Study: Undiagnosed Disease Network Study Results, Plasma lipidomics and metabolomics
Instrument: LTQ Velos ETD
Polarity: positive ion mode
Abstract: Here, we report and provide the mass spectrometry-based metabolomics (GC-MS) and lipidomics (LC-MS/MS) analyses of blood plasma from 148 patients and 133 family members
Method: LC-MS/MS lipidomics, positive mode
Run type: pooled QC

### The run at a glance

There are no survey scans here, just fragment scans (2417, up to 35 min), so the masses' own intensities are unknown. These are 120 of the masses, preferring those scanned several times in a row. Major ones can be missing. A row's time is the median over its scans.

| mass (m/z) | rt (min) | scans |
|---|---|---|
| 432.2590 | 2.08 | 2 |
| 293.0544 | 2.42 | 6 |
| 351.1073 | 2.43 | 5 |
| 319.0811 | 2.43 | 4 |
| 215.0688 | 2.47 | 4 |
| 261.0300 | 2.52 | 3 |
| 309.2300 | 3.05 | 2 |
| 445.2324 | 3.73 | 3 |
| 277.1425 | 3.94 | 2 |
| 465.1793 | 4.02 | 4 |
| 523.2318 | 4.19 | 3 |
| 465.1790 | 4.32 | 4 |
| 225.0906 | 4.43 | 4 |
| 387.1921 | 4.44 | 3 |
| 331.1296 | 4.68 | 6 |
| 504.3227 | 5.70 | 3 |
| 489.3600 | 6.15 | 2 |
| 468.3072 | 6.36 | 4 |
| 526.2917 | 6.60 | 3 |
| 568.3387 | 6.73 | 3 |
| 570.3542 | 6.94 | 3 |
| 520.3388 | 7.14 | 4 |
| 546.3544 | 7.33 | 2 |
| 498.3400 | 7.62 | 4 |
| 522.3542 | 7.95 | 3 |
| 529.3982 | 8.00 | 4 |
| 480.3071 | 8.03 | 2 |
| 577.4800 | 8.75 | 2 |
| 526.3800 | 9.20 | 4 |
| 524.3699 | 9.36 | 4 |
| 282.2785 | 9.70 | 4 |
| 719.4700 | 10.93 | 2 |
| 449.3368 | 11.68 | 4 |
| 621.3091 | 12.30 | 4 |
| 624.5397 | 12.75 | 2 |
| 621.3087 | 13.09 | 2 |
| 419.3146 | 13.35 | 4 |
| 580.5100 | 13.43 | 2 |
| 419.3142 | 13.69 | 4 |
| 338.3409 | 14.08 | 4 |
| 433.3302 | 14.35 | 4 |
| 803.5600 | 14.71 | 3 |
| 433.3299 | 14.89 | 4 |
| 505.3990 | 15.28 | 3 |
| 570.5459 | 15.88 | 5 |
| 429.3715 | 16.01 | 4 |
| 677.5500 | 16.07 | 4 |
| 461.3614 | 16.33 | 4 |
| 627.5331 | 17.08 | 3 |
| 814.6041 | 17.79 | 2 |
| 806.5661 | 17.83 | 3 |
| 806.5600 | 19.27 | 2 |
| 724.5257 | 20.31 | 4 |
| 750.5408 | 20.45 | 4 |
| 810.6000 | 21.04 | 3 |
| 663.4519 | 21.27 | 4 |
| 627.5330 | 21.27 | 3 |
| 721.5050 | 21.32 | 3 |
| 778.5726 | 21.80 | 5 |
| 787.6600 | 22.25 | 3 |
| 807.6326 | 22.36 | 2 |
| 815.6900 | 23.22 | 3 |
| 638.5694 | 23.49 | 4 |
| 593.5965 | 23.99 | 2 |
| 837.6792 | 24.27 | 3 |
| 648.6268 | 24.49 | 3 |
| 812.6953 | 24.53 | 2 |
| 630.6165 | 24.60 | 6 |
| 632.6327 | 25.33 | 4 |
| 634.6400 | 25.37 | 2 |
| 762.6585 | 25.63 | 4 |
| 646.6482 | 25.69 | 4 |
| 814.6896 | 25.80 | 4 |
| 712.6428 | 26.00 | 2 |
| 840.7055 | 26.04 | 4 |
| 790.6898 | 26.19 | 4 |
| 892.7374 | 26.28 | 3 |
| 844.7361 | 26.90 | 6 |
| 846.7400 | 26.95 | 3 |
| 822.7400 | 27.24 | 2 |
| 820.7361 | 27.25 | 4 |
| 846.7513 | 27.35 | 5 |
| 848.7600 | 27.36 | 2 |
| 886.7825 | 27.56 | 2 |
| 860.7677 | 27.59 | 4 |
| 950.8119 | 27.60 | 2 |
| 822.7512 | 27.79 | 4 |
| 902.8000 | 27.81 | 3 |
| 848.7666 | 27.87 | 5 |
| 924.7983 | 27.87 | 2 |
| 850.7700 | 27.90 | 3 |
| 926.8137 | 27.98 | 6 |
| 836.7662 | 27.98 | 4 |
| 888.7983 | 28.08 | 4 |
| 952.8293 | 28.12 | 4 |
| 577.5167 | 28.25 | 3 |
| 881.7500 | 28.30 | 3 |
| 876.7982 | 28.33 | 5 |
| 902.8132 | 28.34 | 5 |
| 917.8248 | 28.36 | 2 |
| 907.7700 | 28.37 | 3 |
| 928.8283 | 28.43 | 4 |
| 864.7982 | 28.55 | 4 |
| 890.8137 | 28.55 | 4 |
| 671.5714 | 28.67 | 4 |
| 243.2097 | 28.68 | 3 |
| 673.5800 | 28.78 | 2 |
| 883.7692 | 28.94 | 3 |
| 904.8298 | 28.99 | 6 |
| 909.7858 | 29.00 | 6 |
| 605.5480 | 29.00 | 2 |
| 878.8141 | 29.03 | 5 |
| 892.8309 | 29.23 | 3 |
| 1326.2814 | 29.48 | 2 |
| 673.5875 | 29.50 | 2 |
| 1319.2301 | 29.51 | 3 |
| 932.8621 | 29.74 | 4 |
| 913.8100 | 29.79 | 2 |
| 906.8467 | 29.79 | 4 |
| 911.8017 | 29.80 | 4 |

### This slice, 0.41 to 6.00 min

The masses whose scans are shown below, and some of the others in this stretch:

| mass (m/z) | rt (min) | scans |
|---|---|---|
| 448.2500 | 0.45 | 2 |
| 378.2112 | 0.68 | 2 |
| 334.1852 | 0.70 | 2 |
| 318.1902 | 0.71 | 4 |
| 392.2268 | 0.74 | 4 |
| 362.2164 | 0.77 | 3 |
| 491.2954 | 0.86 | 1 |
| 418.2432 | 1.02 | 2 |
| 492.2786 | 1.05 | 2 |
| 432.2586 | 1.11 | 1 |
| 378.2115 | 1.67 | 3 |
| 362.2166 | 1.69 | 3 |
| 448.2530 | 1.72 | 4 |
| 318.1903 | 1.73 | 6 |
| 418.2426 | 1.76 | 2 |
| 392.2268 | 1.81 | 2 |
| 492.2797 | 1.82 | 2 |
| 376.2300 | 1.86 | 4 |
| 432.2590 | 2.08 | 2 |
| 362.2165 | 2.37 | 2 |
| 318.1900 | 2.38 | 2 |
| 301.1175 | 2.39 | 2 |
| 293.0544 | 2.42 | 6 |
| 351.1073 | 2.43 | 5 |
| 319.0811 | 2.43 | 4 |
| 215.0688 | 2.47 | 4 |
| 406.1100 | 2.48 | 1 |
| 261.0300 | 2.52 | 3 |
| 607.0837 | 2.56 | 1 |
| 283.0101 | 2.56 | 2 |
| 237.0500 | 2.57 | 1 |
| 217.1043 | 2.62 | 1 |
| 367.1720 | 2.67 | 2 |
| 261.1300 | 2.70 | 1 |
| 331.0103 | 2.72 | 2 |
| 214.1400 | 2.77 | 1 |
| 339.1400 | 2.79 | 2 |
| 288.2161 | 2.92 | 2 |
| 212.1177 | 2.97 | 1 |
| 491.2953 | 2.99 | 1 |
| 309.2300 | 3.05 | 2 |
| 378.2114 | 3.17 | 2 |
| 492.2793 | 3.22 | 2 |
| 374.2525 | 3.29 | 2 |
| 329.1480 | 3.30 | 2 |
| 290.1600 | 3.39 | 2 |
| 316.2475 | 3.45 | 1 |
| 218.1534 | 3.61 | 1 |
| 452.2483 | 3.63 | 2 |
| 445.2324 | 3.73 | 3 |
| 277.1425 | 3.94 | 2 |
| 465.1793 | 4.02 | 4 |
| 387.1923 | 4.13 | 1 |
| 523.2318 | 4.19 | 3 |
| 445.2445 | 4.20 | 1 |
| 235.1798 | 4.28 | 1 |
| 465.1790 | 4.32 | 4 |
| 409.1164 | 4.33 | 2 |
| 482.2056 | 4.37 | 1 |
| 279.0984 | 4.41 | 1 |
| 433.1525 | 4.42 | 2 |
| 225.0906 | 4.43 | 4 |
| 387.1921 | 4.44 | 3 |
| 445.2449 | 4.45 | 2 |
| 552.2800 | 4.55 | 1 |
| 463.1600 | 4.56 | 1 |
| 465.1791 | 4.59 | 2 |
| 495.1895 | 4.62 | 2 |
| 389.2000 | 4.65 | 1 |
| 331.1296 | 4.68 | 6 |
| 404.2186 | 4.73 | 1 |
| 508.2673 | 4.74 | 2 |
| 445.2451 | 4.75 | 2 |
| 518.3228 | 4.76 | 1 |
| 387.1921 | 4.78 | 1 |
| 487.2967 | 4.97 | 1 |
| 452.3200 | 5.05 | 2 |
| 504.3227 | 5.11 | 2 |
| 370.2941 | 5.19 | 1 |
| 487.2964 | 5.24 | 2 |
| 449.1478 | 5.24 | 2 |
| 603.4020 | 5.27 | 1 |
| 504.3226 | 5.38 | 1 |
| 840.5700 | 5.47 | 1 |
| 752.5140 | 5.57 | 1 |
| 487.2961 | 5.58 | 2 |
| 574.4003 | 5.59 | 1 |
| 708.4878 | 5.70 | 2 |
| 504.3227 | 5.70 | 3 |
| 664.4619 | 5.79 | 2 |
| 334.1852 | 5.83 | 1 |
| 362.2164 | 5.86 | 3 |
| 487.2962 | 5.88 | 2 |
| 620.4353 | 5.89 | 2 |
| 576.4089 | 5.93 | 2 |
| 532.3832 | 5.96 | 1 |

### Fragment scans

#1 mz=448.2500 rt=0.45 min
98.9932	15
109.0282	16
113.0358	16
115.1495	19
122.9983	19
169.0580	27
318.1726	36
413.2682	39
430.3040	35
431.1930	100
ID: Small ions: 109.0282 C6H5O2+.

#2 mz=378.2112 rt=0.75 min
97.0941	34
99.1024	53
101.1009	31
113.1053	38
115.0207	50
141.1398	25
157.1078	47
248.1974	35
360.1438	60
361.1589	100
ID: Tentative composition C17H32NO8+. This scan alone may not settle the call. Some main peaks are unassigned, so the spectrum may be mixed.

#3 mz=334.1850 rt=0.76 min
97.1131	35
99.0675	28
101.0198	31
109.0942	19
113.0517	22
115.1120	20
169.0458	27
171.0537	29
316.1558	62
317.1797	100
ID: Small ions: 115.1120 C7H15O+.

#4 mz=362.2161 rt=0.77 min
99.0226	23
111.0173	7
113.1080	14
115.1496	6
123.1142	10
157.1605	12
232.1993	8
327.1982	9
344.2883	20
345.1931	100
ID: The ion is C17H32NO7+. This scan alone may not settle the call.

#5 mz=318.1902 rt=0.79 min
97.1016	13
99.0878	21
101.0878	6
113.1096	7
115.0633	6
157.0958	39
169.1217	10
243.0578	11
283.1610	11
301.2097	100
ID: The ion is C15H28NO6+. This scan alone may not settle the call. Some main peaks are unassigned, so the spectrum may be mixed.

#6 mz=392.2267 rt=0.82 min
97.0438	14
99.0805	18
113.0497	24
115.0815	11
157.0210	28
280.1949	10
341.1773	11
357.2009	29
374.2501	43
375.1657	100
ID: Small ions: 99.0805 C6H11O+.

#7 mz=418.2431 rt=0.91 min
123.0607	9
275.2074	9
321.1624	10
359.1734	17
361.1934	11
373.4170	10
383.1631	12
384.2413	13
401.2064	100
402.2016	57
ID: Tentative composition C20H36NO8+. This scan alone may not settle the call.

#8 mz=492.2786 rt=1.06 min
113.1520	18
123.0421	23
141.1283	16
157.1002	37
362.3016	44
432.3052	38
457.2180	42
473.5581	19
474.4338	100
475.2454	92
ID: The ion is C23H42NO10+. This scan alone may not settle the call.

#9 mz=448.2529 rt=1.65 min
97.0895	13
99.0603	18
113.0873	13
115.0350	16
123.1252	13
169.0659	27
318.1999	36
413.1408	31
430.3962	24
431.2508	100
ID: No confident match or formula.

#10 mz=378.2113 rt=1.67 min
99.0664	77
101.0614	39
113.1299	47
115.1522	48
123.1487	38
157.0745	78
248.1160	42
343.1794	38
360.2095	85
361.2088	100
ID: Tentative composition C17H32NO8+. This scan alone may not settle the call.

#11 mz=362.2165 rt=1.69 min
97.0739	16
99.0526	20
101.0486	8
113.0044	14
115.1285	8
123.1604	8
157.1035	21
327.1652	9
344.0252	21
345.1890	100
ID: Ion C17H32NO7+, likely [M+NH4]+ of C17H28O7; structure open. This scan alone may not settle the call.
Annotated peaks:
  m/z 345.1890 C17H29O7+ loss of NH3

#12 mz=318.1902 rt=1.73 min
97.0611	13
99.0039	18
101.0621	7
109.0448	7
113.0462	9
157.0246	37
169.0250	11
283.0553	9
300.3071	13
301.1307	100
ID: The ion is C15H28NO6+. This scan alone may not settle the call. Some main peaks are unassigned, so the spectrum may be mixed.

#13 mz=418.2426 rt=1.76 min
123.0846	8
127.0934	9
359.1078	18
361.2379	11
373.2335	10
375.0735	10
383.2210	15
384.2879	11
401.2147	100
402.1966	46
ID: Tentative composition C20H36NO8+. This scan alone may not settle the call.

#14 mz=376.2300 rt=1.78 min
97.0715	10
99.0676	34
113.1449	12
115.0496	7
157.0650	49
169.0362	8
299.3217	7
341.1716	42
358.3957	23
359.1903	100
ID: Small ions: 115.0496 C4H7N2O2+.

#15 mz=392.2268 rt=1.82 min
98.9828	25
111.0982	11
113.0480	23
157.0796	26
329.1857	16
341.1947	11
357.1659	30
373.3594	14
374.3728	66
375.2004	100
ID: Tentative composition C19H30N5O4+. This scan alone may not settle the call.

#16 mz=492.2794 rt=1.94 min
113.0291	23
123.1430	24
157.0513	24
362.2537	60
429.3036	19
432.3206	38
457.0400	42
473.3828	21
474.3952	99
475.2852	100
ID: The ion is C23H42NO10+. This scan alone may not settle the call.

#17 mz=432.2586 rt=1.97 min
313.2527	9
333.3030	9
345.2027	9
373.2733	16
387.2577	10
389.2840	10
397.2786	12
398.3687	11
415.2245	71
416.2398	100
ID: Tentative composition C21H38NO8+.

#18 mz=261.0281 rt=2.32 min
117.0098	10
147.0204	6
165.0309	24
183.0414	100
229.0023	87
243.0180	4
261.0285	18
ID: Likely metal adduct ion.

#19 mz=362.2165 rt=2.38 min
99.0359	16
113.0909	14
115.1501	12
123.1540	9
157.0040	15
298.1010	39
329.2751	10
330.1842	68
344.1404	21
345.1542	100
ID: The ion is C17H32NO7+. This scan alone may not settle the call. Some main peaks are unassigned, so the spectrum may be mixed.

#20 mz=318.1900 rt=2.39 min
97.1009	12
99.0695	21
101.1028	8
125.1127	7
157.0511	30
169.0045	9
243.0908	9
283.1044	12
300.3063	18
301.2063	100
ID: The ion is C15H28NO6+. This scan alone may not settle the call. Some main peaks are unassigned, so the spectrum may be mixed.

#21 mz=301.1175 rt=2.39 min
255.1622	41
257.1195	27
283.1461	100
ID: Tentative composition C16H17N2O4+. Some main peaks are unassigned, so the spectrum may be mixed.

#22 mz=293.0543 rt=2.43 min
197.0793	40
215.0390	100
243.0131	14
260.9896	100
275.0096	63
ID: Likely inorganic or metal-containing ion. This scan alone may not settle the call.

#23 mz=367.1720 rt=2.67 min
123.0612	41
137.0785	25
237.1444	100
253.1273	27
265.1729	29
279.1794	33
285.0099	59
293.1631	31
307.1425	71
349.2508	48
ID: Tentative composition C17H28NaO7+. This scan alone may not settle the call.

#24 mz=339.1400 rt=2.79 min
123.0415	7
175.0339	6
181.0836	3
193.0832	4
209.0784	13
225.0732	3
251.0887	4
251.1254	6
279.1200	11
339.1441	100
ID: Losses from the precursor: C2H4O2 to 279.1200, C6H10O4 to 193.0832.

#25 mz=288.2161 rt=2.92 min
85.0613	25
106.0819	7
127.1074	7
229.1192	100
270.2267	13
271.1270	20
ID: Tentative composition C15H30NO4+. This scan alone may not settle the call.

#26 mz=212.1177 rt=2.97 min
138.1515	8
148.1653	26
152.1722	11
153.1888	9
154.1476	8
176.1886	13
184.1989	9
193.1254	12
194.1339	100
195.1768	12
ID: Tentative composition C13H14N3+. This scan alone may not settle the call.

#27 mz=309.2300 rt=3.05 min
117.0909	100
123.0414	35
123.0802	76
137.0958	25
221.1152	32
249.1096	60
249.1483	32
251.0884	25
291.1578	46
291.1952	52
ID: Small ions: 117.0909 C6H13O2+.

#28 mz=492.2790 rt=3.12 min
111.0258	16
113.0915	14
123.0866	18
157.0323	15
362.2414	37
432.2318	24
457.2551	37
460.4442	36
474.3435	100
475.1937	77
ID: The ion is C23H42NO10+. This scan alone may not settle the call.

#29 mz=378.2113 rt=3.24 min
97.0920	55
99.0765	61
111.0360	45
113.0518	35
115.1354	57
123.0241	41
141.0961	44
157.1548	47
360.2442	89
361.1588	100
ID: Tentative composition C17H32NO8+. This scan alone may not settle the call. Some main peaks are unassigned, so the spectrum may be mixed.

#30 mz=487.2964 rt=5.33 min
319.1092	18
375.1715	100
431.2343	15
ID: [M+H]+ of C29H43O4P; best candidate, uncertain: CC(C)(C)c1cc2c(c(C(C)(C)C)c1)OP(=O)(O)Oc1c(cc(C(C)(C)C)cc1C(C)(C)C)C2.
Annotated peaks:
  m/z 319.1092 C17H20O4P+
  m/z 375.1715 C21H28O4P+
  m/z 431.2343 C25H36O4P+ loss of C4H8
Ranked candidates for C29H43O4P [M+H]+:
  CC(C)(C)c1cc2c(c(C(C)(C)C)c1)OP(=O)(O)Oc1c(cc(C(C)(C)C)cc1C(C)(C)C)C2 (54%)
  CC(C)(C)c1ccc2c(C(C)(C)C)c1Cc1c(C(C)(C)C)ccc(c1C(C)(C)C)OP(=O)(O)O2 (4%)
  COP1(=O)Oc2c(cc(C(C)(C)C)cc2C(C)(C)C)-c2cc(C(C)(C)C)cc(C(C)(C)C)c2O1 (4%)
  CC(C)(C)c1cc2c(c(C(C)(C)C)c1)Cc1c(cc(C(C)(C)C)cc1C(C)(C)C)OP(=O)(O)O2 (4%)
  none of these (34%)

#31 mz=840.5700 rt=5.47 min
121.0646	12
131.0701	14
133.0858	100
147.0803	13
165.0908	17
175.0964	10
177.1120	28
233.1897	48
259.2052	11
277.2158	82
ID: Ion C42H82NO15+, likely [M+NH4]+ of C42H78O15; structure open.
Annotated peaks:
  m/z 121.0646 C8H9O+
  m/z 131.0701 C6H11O3+
  m/z 133.0858 C6H13O3+
  m/z 147.0803 C10H11O+
  m/z 165.0908 C10H13O2+
  m/z 175.0964 C8H15O4+
  m/z 177.1120 C8H17O4+
  m/z 233.1897 C16H25O+
  m/z 259.2052 C18H27O+
  m/z 277.2158 C18H29O2+
Ranked candidates for C42H78O15 [M+NH4]+:
  Triton X-100.14, CC(C)(C)CC(C)(C)c1ccc(OCCOCCOCCOCCOCCOCCOCCOCCOCCOCCOCCOCCOCCOCCO)cc1 (45%)
  CCCCCCCCc1ccc(OCCOCCOCCOCCOCCOCCOCCOCCOCCOCCOCCOCCOCCOCCO)cc1 (15%)
  none of these (40%)

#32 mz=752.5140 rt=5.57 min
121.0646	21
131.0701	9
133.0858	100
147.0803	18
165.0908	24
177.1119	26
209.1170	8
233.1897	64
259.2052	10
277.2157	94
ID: [M+NH4]+ of C38H70O13; a weak lead is CC(C)(C)CC(C)(C)c1ccc(OCCOCCOCCOCCOCCOCCOCCOCCOCCOCCOCCOCCO)cc1 or something close to it.
Annotated peaks:
  m/z 121.0646 C8H9O+
  m/z 131.0701 C6H11O3+
  m/z 133.0858 C6H13O3+
  m/z 147.0803 C10H11O+
  m/z 165.0908 C10H13O2+
  m/z 177.1119 C8H17O4+
  m/z 209.1170 C12H17O3+
  m/z 233.1897 C16H25O+
  m/z 259.2052 C18H27O+
  m/z 277.2157 C18H29O2+
Ranked candidates for C38H70O13 [M+NH4]+:
  CC(C)(C)CC(C)(C)c1ccc(OCCOCCOCCOCCOCCOCCOCCOCCOCCOCCOCCOCCO)cc1 (42%)
  CCCCCCCCc1ccc(OCCOCCOCCOCCOCCOCCOCCOCCOCCOCCOCCOCCO)cc1 (17%)
  none of these (41%)

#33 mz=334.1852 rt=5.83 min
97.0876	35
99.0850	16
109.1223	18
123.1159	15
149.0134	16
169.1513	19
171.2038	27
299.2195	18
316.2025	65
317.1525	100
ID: The ion is C15H28NO7+. This scan alone may not settle the call.

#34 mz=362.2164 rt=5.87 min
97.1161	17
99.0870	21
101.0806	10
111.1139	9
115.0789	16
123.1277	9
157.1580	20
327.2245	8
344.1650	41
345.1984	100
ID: The ion is C17H32NO7+. This scan alone may not settle the call.

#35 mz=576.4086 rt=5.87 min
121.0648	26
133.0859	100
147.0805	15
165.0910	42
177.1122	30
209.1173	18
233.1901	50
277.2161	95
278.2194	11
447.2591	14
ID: [M+NH4]+ of C30H54O9; best candidate, uncertain: Anapoe-X-114, CC(C)(C)CC(C)(C)c1ccc(OCCOCCOCCOCCOCCOCCOCCOCCO)cc1.
Annotated peaks:
  m/z 121.0648 C8H9O+
  m/z 133.0859 C6H13O3+
  m/z 147.0805 C10H11O+
  m/z 165.0910 C10H13O2+
  m/z 177.1122 C8H17O4+
  m/z 209.1173 C12H17O3+
  m/z 233.1901 C16H25O+
  m/z 277.2161 C18H29O2+
  m/z 447.2591 C22H39O9+
Ranked candidates for C30H54O9 [M+NH4]+:
  Anapoe-X-114, CC(C)(C)CC(C)(C)c1ccc(OCCOCCOCCOCCOCCOCCOCCOCCO)cc1 (61%)
  none of these (39%)

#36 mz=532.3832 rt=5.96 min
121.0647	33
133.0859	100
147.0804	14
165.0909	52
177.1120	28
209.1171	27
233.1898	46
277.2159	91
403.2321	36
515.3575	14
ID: [M+NH4]+ of C28H50O8, probably CC(C)(C)CC(C)(C)c1ccc(OCCOCCOCCOCCOCCOCCOCCO)cc1.
Annotated peaks:
  m/z 121.0647 C8H9O+
  m/z 147.0804 C10H11O+
  m/z 165.0909 C10H13O2+
  m/z 209.1171 C12H17O3+
  m/z 233.1898 C16H25O+
  m/z 277.2159 C18H29O2+
  m/z 403.2321 C20H35O8+
  m/z 515.3575 C28H51O8+ loss of NH3
Ranked candidates for C28H50O8 [M+NH4]+:
  CC(C)(C)CC(C)(C)c1ccc(OCCOCCOCCOCCOCCOCCOCCO)cc1 (73%)
  none of these (27%)

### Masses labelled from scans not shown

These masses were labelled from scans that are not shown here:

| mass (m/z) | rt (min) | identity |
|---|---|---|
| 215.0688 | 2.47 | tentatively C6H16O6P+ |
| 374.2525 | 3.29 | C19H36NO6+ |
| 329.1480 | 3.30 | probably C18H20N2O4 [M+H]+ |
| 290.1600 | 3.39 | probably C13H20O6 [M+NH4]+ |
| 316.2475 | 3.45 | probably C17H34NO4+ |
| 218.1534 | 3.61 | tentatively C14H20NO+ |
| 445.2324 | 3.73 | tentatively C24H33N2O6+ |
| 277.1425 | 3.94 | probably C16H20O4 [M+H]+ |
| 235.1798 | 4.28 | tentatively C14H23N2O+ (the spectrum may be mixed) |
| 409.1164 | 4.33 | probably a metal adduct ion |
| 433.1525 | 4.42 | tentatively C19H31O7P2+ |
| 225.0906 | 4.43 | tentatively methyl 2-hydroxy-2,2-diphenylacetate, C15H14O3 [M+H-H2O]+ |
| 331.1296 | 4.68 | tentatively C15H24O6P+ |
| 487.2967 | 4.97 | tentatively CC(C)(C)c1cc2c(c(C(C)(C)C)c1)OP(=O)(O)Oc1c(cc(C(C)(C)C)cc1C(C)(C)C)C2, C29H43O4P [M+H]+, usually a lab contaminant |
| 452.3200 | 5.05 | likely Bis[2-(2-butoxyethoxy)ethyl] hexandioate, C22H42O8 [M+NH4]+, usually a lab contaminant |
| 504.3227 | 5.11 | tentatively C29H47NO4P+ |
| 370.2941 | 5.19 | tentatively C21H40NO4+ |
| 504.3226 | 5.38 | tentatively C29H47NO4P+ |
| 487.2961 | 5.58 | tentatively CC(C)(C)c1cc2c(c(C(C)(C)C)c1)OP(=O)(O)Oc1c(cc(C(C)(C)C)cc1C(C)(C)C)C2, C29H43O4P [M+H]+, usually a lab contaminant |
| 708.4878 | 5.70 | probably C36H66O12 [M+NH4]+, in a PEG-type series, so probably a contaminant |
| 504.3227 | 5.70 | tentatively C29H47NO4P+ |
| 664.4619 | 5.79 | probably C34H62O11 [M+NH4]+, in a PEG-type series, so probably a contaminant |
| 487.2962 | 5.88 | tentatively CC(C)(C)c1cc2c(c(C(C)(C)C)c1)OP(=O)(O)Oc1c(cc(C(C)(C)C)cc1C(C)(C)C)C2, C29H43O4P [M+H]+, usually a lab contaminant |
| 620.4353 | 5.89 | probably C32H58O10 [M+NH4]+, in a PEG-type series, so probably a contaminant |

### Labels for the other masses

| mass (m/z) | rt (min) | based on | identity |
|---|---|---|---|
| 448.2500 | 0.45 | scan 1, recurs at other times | unknown (perhaps background, or a peak's tail) |
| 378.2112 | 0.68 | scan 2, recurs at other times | tentatively C17H32NO8+ (the spectrum may be mixed) (perhaps background, or a peak's tail) |
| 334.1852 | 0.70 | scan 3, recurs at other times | unknown (perhaps background, or a peak's tail) |
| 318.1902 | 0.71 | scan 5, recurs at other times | probably C15H28NO6+ (the spectrum may be mixed) (perhaps background, or a peak's tail) |
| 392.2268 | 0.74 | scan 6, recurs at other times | unknown (perhaps background, or a peak's tail) |
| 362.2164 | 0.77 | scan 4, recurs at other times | probably C17H32NO7+ (perhaps background, or a peak's tail) |
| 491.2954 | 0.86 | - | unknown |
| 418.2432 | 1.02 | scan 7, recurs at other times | tentatively C20H36NO8+ (perhaps background, or a peak's tail) |
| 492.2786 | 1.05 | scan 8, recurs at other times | probably C23H42NO10+ (perhaps background, or a peak's tail) |
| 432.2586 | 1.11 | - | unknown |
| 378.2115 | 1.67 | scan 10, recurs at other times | tentatively C17H32NO8+ (perhaps background, or a peak's tail) |
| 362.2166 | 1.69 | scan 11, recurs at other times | probably C17H28O7 [M+NH4]+ (perhaps background, or a peak's tail) |
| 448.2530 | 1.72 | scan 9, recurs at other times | unknown (perhaps background, or a peak's tail) |
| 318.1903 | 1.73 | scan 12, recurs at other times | probably C15H28NO6+ (the spectrum may be mixed) (perhaps background, or a peak's tail) |
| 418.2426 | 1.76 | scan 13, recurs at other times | tentatively C20H36NO8+ (perhaps background, or a peak's tail) |
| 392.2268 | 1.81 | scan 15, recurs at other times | tentatively C19H30N5O4+ (perhaps background, or a peak's tail) |
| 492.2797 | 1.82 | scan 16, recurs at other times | probably C23H42NO10+ (perhaps background, or a peak's tail) |
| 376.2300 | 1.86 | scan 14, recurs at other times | unknown (perhaps background, or a peak's tail) |
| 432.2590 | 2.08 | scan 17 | tentatively C21H38NO8+ |
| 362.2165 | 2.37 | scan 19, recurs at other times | probably C17H32NO7+ (the spectrum may be mixed) (perhaps background, or a peak's tail) |
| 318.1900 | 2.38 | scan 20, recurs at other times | probably C15H28NO6+ (the spectrum may be mixed) (perhaps background, or a peak's tail) |
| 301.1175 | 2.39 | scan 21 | tentatively C16H17N2O4+ (the spectrum may be mixed) |
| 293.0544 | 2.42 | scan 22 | probably an inorganic or metal-containing ion |
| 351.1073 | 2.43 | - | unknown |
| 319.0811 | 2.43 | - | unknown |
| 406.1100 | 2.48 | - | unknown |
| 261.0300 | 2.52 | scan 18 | probably a metal adduct ion |
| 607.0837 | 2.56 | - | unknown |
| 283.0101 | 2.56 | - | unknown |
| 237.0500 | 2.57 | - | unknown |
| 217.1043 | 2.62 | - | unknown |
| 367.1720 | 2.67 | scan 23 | tentatively C17H28NaO7+ |
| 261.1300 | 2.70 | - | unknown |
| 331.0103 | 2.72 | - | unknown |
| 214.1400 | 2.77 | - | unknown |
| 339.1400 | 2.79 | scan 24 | unknown |
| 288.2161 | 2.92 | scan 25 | tentatively C15H30NO4+ |
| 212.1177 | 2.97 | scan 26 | tentatively C13H14N3+ |
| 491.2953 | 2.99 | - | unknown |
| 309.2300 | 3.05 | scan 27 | unknown |
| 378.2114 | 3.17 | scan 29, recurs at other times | tentatively C17H32NO8+ (the spectrum may be mixed) (perhaps background, or a peak's tail) |
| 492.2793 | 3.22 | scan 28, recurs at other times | probably C23H42NO10+ (perhaps background, or a peak's tail) |
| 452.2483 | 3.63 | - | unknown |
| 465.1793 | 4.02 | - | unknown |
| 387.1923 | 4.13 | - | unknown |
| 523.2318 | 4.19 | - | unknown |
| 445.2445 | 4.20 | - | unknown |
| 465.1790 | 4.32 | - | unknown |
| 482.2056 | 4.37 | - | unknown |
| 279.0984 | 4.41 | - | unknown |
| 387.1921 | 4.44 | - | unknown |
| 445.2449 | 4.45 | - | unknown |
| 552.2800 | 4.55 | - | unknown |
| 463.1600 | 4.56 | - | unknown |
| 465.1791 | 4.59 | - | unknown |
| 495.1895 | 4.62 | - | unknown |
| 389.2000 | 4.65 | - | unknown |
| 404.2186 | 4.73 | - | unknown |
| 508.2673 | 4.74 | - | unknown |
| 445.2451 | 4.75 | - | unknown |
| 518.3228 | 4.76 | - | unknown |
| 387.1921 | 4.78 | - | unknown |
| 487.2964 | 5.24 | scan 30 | tentatively CC(C)(C)c1cc2c(c(C(C)(C)C)c1)OP(=O)(O)Oc1c(cc(C(C)(C)C)cc1C(C)(C)C)C2, C29H43O4P [M+H]+, usually a lab contaminant |
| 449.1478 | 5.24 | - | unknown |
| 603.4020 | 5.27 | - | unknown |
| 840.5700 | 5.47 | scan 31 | probably C42H78O15 [M+NH4]+ |
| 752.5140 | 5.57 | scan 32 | tentatively CC(C)(C)CC(C)(C)c1ccc(OCCOCCOCCOCCOCCOCCOCCOCCOCCOCCOCCOCCO)cc1 or an isomer, C38H70O13 [M+NH4]+, usually a lab contaminant |
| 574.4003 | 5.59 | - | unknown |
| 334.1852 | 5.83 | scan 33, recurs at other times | probably C15H28NO7+ (perhaps background, or a peak's tail) |
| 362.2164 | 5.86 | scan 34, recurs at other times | probably C17H32NO7+ (perhaps background, or a peak's tail) |
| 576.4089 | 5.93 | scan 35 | tentatively Anapoe-X-114, C30H54O9 [M+NH4]+, usually a lab contaminant |
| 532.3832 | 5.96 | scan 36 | likely CC(C)(C)CC(C)(C)c1ccc(OCCOCCOCCOCCOCCOCCOCCO)cc1, C28H50O8 [M+NH4]+, usually a lab contaminant |